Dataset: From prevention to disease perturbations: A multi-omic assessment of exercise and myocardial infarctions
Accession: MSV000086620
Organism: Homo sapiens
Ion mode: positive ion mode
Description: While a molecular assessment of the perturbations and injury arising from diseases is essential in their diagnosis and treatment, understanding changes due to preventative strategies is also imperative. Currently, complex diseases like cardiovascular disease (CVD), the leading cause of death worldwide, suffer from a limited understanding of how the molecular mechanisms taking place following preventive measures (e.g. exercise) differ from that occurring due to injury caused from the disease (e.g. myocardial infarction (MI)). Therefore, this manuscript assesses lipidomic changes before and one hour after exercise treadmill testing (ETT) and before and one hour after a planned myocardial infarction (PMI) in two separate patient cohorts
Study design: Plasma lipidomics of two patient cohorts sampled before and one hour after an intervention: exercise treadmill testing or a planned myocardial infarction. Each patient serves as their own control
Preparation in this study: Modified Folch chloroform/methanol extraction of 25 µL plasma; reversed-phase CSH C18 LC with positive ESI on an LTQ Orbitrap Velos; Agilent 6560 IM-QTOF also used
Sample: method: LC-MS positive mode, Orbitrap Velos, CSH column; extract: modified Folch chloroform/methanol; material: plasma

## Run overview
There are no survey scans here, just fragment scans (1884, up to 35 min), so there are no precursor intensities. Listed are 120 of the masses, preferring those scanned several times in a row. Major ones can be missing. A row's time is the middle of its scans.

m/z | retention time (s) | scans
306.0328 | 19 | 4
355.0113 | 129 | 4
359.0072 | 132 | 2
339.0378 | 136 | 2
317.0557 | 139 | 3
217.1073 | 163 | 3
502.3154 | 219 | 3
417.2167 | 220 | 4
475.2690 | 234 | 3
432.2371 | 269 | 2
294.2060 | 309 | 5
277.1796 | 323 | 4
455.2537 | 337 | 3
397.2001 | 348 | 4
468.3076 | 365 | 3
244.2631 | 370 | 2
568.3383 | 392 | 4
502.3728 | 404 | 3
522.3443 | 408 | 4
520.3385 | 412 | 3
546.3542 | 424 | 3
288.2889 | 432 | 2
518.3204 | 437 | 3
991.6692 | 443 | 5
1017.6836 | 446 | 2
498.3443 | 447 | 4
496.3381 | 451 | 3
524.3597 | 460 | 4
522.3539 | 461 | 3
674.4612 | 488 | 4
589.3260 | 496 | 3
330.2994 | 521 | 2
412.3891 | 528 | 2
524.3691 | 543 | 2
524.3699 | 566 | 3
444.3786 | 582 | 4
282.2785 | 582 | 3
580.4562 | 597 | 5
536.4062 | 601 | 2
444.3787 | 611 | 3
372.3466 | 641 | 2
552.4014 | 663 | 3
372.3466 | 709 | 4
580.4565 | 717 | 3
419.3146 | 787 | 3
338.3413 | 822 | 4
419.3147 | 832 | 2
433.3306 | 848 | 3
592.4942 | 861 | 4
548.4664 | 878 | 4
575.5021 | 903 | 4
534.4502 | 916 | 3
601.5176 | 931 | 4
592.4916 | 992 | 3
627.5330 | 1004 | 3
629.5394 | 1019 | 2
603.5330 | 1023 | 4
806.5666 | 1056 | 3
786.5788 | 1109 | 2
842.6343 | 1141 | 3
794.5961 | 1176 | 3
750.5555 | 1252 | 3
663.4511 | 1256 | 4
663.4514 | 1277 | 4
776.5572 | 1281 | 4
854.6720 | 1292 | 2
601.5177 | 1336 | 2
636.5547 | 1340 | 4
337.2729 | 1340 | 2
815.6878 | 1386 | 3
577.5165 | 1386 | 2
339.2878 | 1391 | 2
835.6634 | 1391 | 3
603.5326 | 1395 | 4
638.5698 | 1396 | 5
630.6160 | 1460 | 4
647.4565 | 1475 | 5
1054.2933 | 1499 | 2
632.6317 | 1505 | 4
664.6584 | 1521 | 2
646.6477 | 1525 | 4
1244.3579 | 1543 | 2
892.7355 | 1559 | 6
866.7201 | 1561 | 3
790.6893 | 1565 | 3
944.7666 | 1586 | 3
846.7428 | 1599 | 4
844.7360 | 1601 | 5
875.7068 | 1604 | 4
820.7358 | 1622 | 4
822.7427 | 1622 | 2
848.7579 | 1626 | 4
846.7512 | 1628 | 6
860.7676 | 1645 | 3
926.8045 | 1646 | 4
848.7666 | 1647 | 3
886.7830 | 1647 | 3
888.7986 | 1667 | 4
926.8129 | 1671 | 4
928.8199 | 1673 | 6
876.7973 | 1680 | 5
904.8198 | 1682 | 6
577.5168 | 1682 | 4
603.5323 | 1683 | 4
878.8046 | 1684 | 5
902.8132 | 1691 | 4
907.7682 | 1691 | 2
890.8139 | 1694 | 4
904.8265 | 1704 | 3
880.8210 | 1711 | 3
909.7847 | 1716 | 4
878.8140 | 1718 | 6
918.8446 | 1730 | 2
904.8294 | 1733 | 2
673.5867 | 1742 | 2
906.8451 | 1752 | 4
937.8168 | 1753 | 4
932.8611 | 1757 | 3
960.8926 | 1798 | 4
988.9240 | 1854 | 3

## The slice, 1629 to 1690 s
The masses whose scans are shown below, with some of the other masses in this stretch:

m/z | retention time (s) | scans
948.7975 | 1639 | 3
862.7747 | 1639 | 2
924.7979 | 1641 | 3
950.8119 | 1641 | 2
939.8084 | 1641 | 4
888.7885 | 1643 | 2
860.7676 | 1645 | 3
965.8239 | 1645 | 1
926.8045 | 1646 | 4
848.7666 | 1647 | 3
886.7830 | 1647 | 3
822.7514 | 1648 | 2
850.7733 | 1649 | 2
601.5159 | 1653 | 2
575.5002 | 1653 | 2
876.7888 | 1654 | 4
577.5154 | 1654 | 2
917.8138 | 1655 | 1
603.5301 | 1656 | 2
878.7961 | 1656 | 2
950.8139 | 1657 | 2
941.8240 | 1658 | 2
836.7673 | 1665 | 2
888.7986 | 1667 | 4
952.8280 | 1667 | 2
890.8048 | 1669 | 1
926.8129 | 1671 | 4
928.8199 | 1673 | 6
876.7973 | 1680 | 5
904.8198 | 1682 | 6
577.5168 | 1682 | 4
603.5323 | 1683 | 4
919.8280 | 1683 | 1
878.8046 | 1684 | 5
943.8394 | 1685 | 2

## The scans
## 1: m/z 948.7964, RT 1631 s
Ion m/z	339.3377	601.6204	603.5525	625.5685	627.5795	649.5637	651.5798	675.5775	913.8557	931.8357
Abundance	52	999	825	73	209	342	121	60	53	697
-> Best ion formula, uncertain: C61H106NO6+. This scan alone may not settle the call.

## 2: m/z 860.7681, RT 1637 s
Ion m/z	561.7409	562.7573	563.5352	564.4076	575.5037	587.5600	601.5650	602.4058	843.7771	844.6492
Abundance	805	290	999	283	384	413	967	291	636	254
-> Best ion formula, uncertain: C54H102NO6+.

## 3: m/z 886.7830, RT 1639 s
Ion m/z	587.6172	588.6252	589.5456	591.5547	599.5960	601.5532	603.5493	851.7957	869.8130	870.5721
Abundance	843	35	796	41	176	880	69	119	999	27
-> Best ion formula, uncertain: C56H104NO6+.

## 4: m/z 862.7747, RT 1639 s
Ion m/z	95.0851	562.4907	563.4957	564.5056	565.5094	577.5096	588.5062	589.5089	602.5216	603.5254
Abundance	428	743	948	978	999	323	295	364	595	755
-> Best ion formula, uncertain: C54H102NO6+. The selected precursor is its M+2 isotope peak.

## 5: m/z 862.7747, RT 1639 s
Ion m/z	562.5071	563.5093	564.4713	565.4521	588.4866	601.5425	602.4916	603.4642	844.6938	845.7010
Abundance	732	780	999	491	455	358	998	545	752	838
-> Best ion formula, uncertain: C54H102NO6+. The selected precursor is its M+2 isotope peak.

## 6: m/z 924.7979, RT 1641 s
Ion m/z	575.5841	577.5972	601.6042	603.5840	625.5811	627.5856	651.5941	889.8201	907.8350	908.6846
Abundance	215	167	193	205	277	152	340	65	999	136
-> Best ion formula, uncertain: C59H106NO6+. This scan alone may not settle the call.

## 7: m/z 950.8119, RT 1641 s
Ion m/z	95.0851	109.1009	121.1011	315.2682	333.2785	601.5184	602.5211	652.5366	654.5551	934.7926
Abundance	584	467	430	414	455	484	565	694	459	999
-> Lipid: TG 58:7 (C61H104O6, [M+NH4]+).
Fragment ions:
654.5551 = C43H74O4+•
601.5184 = C39H69O4+
333.2785 = C22H37O2+
315.2682 = C22H35O+
121.1011 = C9H13+
109.1009 = C8H13+
95.0851 = C7H11+

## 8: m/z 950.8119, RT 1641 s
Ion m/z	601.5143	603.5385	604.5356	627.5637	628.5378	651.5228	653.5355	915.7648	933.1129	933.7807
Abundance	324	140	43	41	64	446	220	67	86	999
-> Ion formula C61H108NO6+; adduct and structure open.

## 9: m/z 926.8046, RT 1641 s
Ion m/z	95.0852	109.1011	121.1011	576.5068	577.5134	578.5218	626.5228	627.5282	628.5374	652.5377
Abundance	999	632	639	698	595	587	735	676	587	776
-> Best ion formula, uncertain: C59H106NO6+.

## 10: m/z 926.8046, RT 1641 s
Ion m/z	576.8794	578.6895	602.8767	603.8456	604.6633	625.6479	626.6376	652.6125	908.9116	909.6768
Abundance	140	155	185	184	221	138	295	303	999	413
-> Best ion formula, uncertain: C59H106NO6+. The selected precursor is its M+2 isotope peak.

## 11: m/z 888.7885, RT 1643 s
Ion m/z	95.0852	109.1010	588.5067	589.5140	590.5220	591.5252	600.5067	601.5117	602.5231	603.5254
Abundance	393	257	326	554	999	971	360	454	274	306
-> Ion formula C56H104NO6+; adduct and structure open. The selected precursor is its M+2 isotope peak.

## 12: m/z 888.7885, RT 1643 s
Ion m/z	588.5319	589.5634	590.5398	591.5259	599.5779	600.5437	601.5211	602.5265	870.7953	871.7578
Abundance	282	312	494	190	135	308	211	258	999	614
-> Best ion formula, uncertain: C56H104NO6+. The selected precursor is its M+2 isotope peak.

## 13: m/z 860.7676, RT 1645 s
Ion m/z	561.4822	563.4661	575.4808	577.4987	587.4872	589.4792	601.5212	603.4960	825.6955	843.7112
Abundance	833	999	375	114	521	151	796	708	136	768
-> Likely formula C54H98O6 ([M+NH4]+, ion C54H102NO6+).

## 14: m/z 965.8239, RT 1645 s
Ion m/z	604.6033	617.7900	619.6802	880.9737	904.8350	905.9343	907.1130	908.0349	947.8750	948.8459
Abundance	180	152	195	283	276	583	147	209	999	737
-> Best ion formula, uncertain: C61H109N2O6+. Another ion of the same compound would help confirm this.

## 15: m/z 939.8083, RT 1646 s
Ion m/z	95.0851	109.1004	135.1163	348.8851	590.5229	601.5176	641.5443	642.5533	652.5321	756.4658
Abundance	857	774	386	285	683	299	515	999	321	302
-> Best ion formula, uncertain: C59H107N2O6+. Another ion of the same compound would help confirm this.
Fragment ions:
652.5321 = C42H70NO4+
641.5443 = C37H73N2O6+
601.5176 = C39H69O4+
135.1163 = C10H15+
109.1004 = C8H13+
95.0851 = C7H11+

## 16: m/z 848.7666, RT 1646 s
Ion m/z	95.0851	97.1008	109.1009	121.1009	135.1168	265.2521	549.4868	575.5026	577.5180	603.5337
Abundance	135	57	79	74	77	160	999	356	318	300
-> Lipid: TG 50:2 (C53H98O6, [M+NH4]+). Only the total of carbons and double bonds is known.
Fragment ions:
603.5337 = C39H71O4+
577.5180 = C37H69O4+
575.5026 = C37H67O4+
549.4868 = C35H65O4+
265.2521 = C18H33O+
135.1168 = C10H15+
121.1009 = C9H13+
109.1009 = C8H13+
97.1008 = C7H13+
95.0851 = C7H11+

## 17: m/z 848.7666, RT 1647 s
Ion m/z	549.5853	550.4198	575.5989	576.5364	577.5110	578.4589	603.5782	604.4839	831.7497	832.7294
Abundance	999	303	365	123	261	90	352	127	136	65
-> Best ion formula, uncertain: C53H102NO6+. Class: Glycerolipids.
Fragment ions:
576.5364 = C37H70NO3+
550.4198 = C33H58O6+•

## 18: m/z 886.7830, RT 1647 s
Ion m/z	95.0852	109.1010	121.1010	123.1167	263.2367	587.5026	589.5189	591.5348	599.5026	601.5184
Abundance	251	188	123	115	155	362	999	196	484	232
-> Level 3: TG 53:4 | C56H100O6 | [M+NH4]+. Sum composition; the individual chains are not resolved.
Fragment ions:
601.5184 = C39H69O4+
599.5026 = C39H67O4+
591.5348 = C38H71O4+
589.5189 = C38H69O4+
587.5026 = C38H67O4+
263.2367 = C18H31O+
123.1167 = C9H15+
121.1010 = C9H13+
109.1010 = C8H13+
95.0852 = C7H11+

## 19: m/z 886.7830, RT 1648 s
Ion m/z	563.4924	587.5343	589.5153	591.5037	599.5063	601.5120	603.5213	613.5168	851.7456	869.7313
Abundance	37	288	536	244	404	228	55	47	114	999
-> triacylglycerol; TG 53:4; C56H100O6; [M+NH4]+.
Fragment ions:
851.7456 = C56H99O5+ (H2O + NH3 lost)
613.5168 = C40H69O4+

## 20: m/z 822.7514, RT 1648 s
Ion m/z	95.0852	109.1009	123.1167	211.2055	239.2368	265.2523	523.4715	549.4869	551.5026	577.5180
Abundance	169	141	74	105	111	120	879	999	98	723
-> triacylglycerol; TG 48:1; C51H96O6; [M+NH4]+. Sum composition; the individual chains are not resolved.
Fragment ions:
577.5180 = C37H69O4+
551.5026 = C35H67O4+
549.4869 = C35H65O4+
523.4715 = C33H63O4+
265.2523 = C18H33O+
239.2368 = C16H31O+
211.2055 = C14H27O+
123.1167 = C9H15+
109.1009 = C8H13+
95.0852 = C7H11+

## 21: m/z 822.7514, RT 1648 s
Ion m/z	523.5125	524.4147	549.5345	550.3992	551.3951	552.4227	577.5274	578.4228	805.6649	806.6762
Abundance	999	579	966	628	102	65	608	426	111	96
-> Best ion formula, uncertain: C51H100NO6+. This scan alone may not settle the call.

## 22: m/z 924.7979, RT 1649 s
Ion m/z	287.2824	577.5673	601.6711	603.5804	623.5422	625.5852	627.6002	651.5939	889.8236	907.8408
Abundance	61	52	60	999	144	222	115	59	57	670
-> Best ion formula, uncertain: C59H106NO6+.

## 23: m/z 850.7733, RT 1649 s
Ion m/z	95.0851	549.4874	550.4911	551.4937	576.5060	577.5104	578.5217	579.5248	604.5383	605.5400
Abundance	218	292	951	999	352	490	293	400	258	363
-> Best ion formula, uncertain: C53H102NO6+. The selected precursor is its M+2 isotope peak.

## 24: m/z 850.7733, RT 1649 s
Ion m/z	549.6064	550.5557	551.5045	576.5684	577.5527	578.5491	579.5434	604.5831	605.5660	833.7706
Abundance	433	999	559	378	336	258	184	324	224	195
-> Best ion formula, uncertain: C53H102NO6+. The selected precursor is its M+2 isotope peak.

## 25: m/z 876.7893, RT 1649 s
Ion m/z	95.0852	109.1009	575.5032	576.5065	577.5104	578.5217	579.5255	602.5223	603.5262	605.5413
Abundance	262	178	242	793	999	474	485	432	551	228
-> Ion formula C55H104NO6+; adduct and structure open. The selected precursor is its M+2 isotope peak.

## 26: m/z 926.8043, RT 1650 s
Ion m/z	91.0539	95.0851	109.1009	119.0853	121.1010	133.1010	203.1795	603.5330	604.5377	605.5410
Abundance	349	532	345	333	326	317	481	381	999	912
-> Best ion formula, uncertain: C59H106NO6+. The selected precursor is its M+2 isotope peak.

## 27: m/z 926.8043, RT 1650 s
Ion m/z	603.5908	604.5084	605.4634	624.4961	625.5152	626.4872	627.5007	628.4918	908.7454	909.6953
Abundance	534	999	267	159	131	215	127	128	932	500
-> Ion formula C59H106NO6+; adduct and structure open. The selected precursor is its M+2 isotope peak.

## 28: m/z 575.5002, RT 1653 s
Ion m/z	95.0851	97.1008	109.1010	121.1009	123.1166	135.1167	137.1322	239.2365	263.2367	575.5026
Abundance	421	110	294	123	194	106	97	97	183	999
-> Likely formula C37H68O5 ([M+H-H2O]+, ion C37H67O4+). Class: Glycerolipids.
Fragment ions:
575.5026 = C37H67O4+ precursor
263.2367 = C18H31O+
239.2365 = C16H31O+
137.1322 = C10H17+
135.1167 = C10H15+
123.1166 = C9H15+
121.1009 = C9H13+
109.1010 = C8H13+
97.1008 = C7H13+
95.0851 = C7H11+

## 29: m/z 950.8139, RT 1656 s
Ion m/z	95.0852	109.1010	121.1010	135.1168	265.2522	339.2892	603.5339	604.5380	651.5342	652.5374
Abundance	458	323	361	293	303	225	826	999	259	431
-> [M+NH4]+ of TG 58:7, C61H104O6 (rule-based lipid annotation). Only the total of carbons and double bonds is known.
Fragment ions:
651.5342 = C43H71O4+
603.5339 = C39H71O4+
339.2892 = C21H39O3+
265.2522 = C18H33O+
135.1168 = C10H15+
121.1010 = C9H13+
109.1010 = C8H13+
95.0852 = C7H11+

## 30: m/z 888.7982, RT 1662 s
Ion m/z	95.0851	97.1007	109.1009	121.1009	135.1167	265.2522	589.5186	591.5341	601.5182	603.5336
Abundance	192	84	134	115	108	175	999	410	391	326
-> triacylglycerol; TG 53:3; C56H102O6; [M+NH4]+.
Fragment ions:
603.5336 = C39H71O4+
601.5182 = C39H69O4+
591.5341 = C38H71O4+
589.5186 = C38H69O4+
265.2522 = C18H33O+
135.1167 = C10H15+
121.1009 = C9H13+
109.1009 = C8H13+
97.1007 = C7H13+
95.0851 = C7H11+

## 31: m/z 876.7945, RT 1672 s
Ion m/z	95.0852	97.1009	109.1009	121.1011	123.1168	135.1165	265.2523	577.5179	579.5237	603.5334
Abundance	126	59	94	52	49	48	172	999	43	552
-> triacylglycerol; TG 52:2; C55H102O6; [M+NH4]+.
Fragment ions:
603.5334 = C39H71O4+
577.5179 = C37H69O4+
265.2523 = C18H33O+
135.1165 = C10H15+
123.1168 = C9H15+
121.1011 = C9H13+
109.1009 = C8H13+
97.1009 = C7H13+
95.0852 = C7H11+

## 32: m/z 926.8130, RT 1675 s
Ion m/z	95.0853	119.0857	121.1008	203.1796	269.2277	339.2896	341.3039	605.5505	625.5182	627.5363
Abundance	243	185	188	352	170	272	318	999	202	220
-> Level 3: TG 56:5 | C59H104O6 | [M+NH4]+. Only the total of carbons and double bonds is known.
Fragment ions:
627.5363 = C41H71O4+
625.5182 = C41H69O4+
605.5505 = C39H73O4+
341.3039 = C21H41O3+
339.2896 = C21H39O3+
203.1796 = C15H23+
121.1008 = C9H13+
119.0857 = C9H11+
95.0853 = C7H11+

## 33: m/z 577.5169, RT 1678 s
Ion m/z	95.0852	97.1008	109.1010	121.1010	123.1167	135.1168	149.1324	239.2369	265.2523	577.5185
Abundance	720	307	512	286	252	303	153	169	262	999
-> Ion formula C37H69O4+; adduct and structure open.
Fragment ions:
577.5185 = C37H69O4+ precursor
265.2523 = C18H33O+
239.2369 = C16H31O+
149.1324 = C11H17+
135.1168 = C10H15+
123.1167 = C9H15+
121.1010 = C9H13+
109.1010 = C8H13+
97.1008 = C7H13+
95.0852 = C7H11+

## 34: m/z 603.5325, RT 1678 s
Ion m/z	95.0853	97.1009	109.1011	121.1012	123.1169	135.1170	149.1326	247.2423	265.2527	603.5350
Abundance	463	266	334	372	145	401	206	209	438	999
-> Ion formula C39H71O4+; adduct and structure open.
Fragment ions:
603.5350 = C39H71O4+ precursor
265.2527 = C18H33O+
247.2423 = C18H31+
149.1326 = C11H17+
135.1170 = C10H15+
123.1169 = C9H15+
121.1012 = C9H13+
109.1011 = C8H13+
97.1009 = C7H13+
95.0853 = C7H11+

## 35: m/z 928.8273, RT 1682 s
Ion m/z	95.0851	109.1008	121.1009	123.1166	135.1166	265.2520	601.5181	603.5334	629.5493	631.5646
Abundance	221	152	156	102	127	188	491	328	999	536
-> Lipid: TG 56:4 (C59H106O6, [M+NH4]+).
Fragment ions:
631.5646 = C41H75O4+
629.5493 = C41H73O4+
603.5334 = C39H71O4+
601.5181 = C39H69O4+
265.2520 = C18H33O+
135.1166 = C10H15+
123.1166 = C9H15+
121.1009 = C9H13+
109.1008 = C8H13+
95.0851 = C7H11+

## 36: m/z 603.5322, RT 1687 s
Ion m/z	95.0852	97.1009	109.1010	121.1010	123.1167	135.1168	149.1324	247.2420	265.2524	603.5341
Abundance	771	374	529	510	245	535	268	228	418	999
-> Ion formula C39H71O4+; adduct and structure open.
Fragment ions:
603.5341 = C39H71O4+ precursor
265.2524 = C18H33O+
247.2420 = C18H31+
149.1324 = C11H17+
135.1168 = C10H15+
123.1167 = C9H15+
121.1010 = C9H13+
109.1010 = C8H13+
97.1009 = C7H13+
95.0852 = C7H11+

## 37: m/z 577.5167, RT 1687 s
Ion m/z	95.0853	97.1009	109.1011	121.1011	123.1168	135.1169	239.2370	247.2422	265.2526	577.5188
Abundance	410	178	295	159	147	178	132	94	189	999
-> Ion formula C37H69O4+; adduct and structure open. Class: Glycerolipids.
Fragment ions:
577.5188 = C37H69O4+ precursor
265.2526 = C18H33O+
247.2422 = C18H31+
239.2370 = C16H31O+
135.1169 = C10H15+
123.1168 = C9H15+
121.1011 = C9H13+
109.1011 = C8H13+
97.1009 = C7H13+
95.0853 = C7H11+

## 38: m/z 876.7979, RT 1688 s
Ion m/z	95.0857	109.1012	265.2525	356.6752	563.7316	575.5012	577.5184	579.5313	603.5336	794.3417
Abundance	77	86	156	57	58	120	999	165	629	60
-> [M+NH4]+ of TG 52:2, C55H102O6 (rule-based lipid annotation). Sum composition; the individual chains are not resolved.
Fragment ions:
603.5336 = C39H71O4+
577.5184 = C37H69O4+
575.5012 = C37H67O4+
265.2525 = C18H33O+
109.1012 = C8H13+
95.0857 = C7H11+

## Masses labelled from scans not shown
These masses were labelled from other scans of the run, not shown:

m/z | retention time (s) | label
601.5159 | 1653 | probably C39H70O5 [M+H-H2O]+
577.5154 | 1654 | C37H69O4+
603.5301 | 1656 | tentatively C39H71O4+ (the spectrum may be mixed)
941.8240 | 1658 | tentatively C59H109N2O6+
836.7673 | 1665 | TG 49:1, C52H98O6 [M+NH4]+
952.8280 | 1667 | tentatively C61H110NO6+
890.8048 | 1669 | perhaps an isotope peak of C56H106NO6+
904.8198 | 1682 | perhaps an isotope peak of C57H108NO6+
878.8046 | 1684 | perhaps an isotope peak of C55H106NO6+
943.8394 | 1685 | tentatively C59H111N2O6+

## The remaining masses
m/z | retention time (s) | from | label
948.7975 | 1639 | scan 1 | tentatively C61H106NO6+
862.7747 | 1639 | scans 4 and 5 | perhaps an isotope peak of C54H102NO6+
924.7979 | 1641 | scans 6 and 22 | tentatively C59H106NO6+
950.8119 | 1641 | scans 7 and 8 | TG 58:7, C61H104O6 [M+NH4]+
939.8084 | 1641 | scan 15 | tentatively C59H107N2O6+
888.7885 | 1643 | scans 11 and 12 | perhaps an isotope peak of C56H104NO6+
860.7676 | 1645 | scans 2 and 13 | probably C54H98O6 [M+NH4]+
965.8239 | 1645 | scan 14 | tentatively C61H109N2O6+
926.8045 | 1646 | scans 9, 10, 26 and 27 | perhaps an isotope peak of C59H106NO6+
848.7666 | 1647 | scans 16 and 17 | TG 50:2, C53H98O6 [M+NH4]+
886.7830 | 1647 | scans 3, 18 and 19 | TG 53:4, C56H100O6 [M+NH4]+
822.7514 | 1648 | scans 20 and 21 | TG 48:1, C51H96O6 [M+NH4]+
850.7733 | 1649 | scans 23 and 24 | perhaps an isotope peak of C53H102NO6+
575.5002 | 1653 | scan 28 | probably C37H68O5 [M+H-H2O]+
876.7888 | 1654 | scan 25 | perhaps an isotope peak of C55H104NO6+
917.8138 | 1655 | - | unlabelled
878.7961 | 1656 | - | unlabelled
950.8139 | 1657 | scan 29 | TG 58:7, C61H104O6 [M+NH4]+
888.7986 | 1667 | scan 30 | TG 53:3, C56H102O6 [M+NH4]+
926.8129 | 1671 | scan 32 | TG 56:5, C59H104O6 [M+NH4]+
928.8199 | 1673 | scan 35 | TG 56:4, C59H106O6 [M+NH4]+
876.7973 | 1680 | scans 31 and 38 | TG 52:2, C55H102O6 [M+NH4]+
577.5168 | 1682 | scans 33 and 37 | C37H69O4+
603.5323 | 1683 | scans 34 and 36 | C39H71O4+
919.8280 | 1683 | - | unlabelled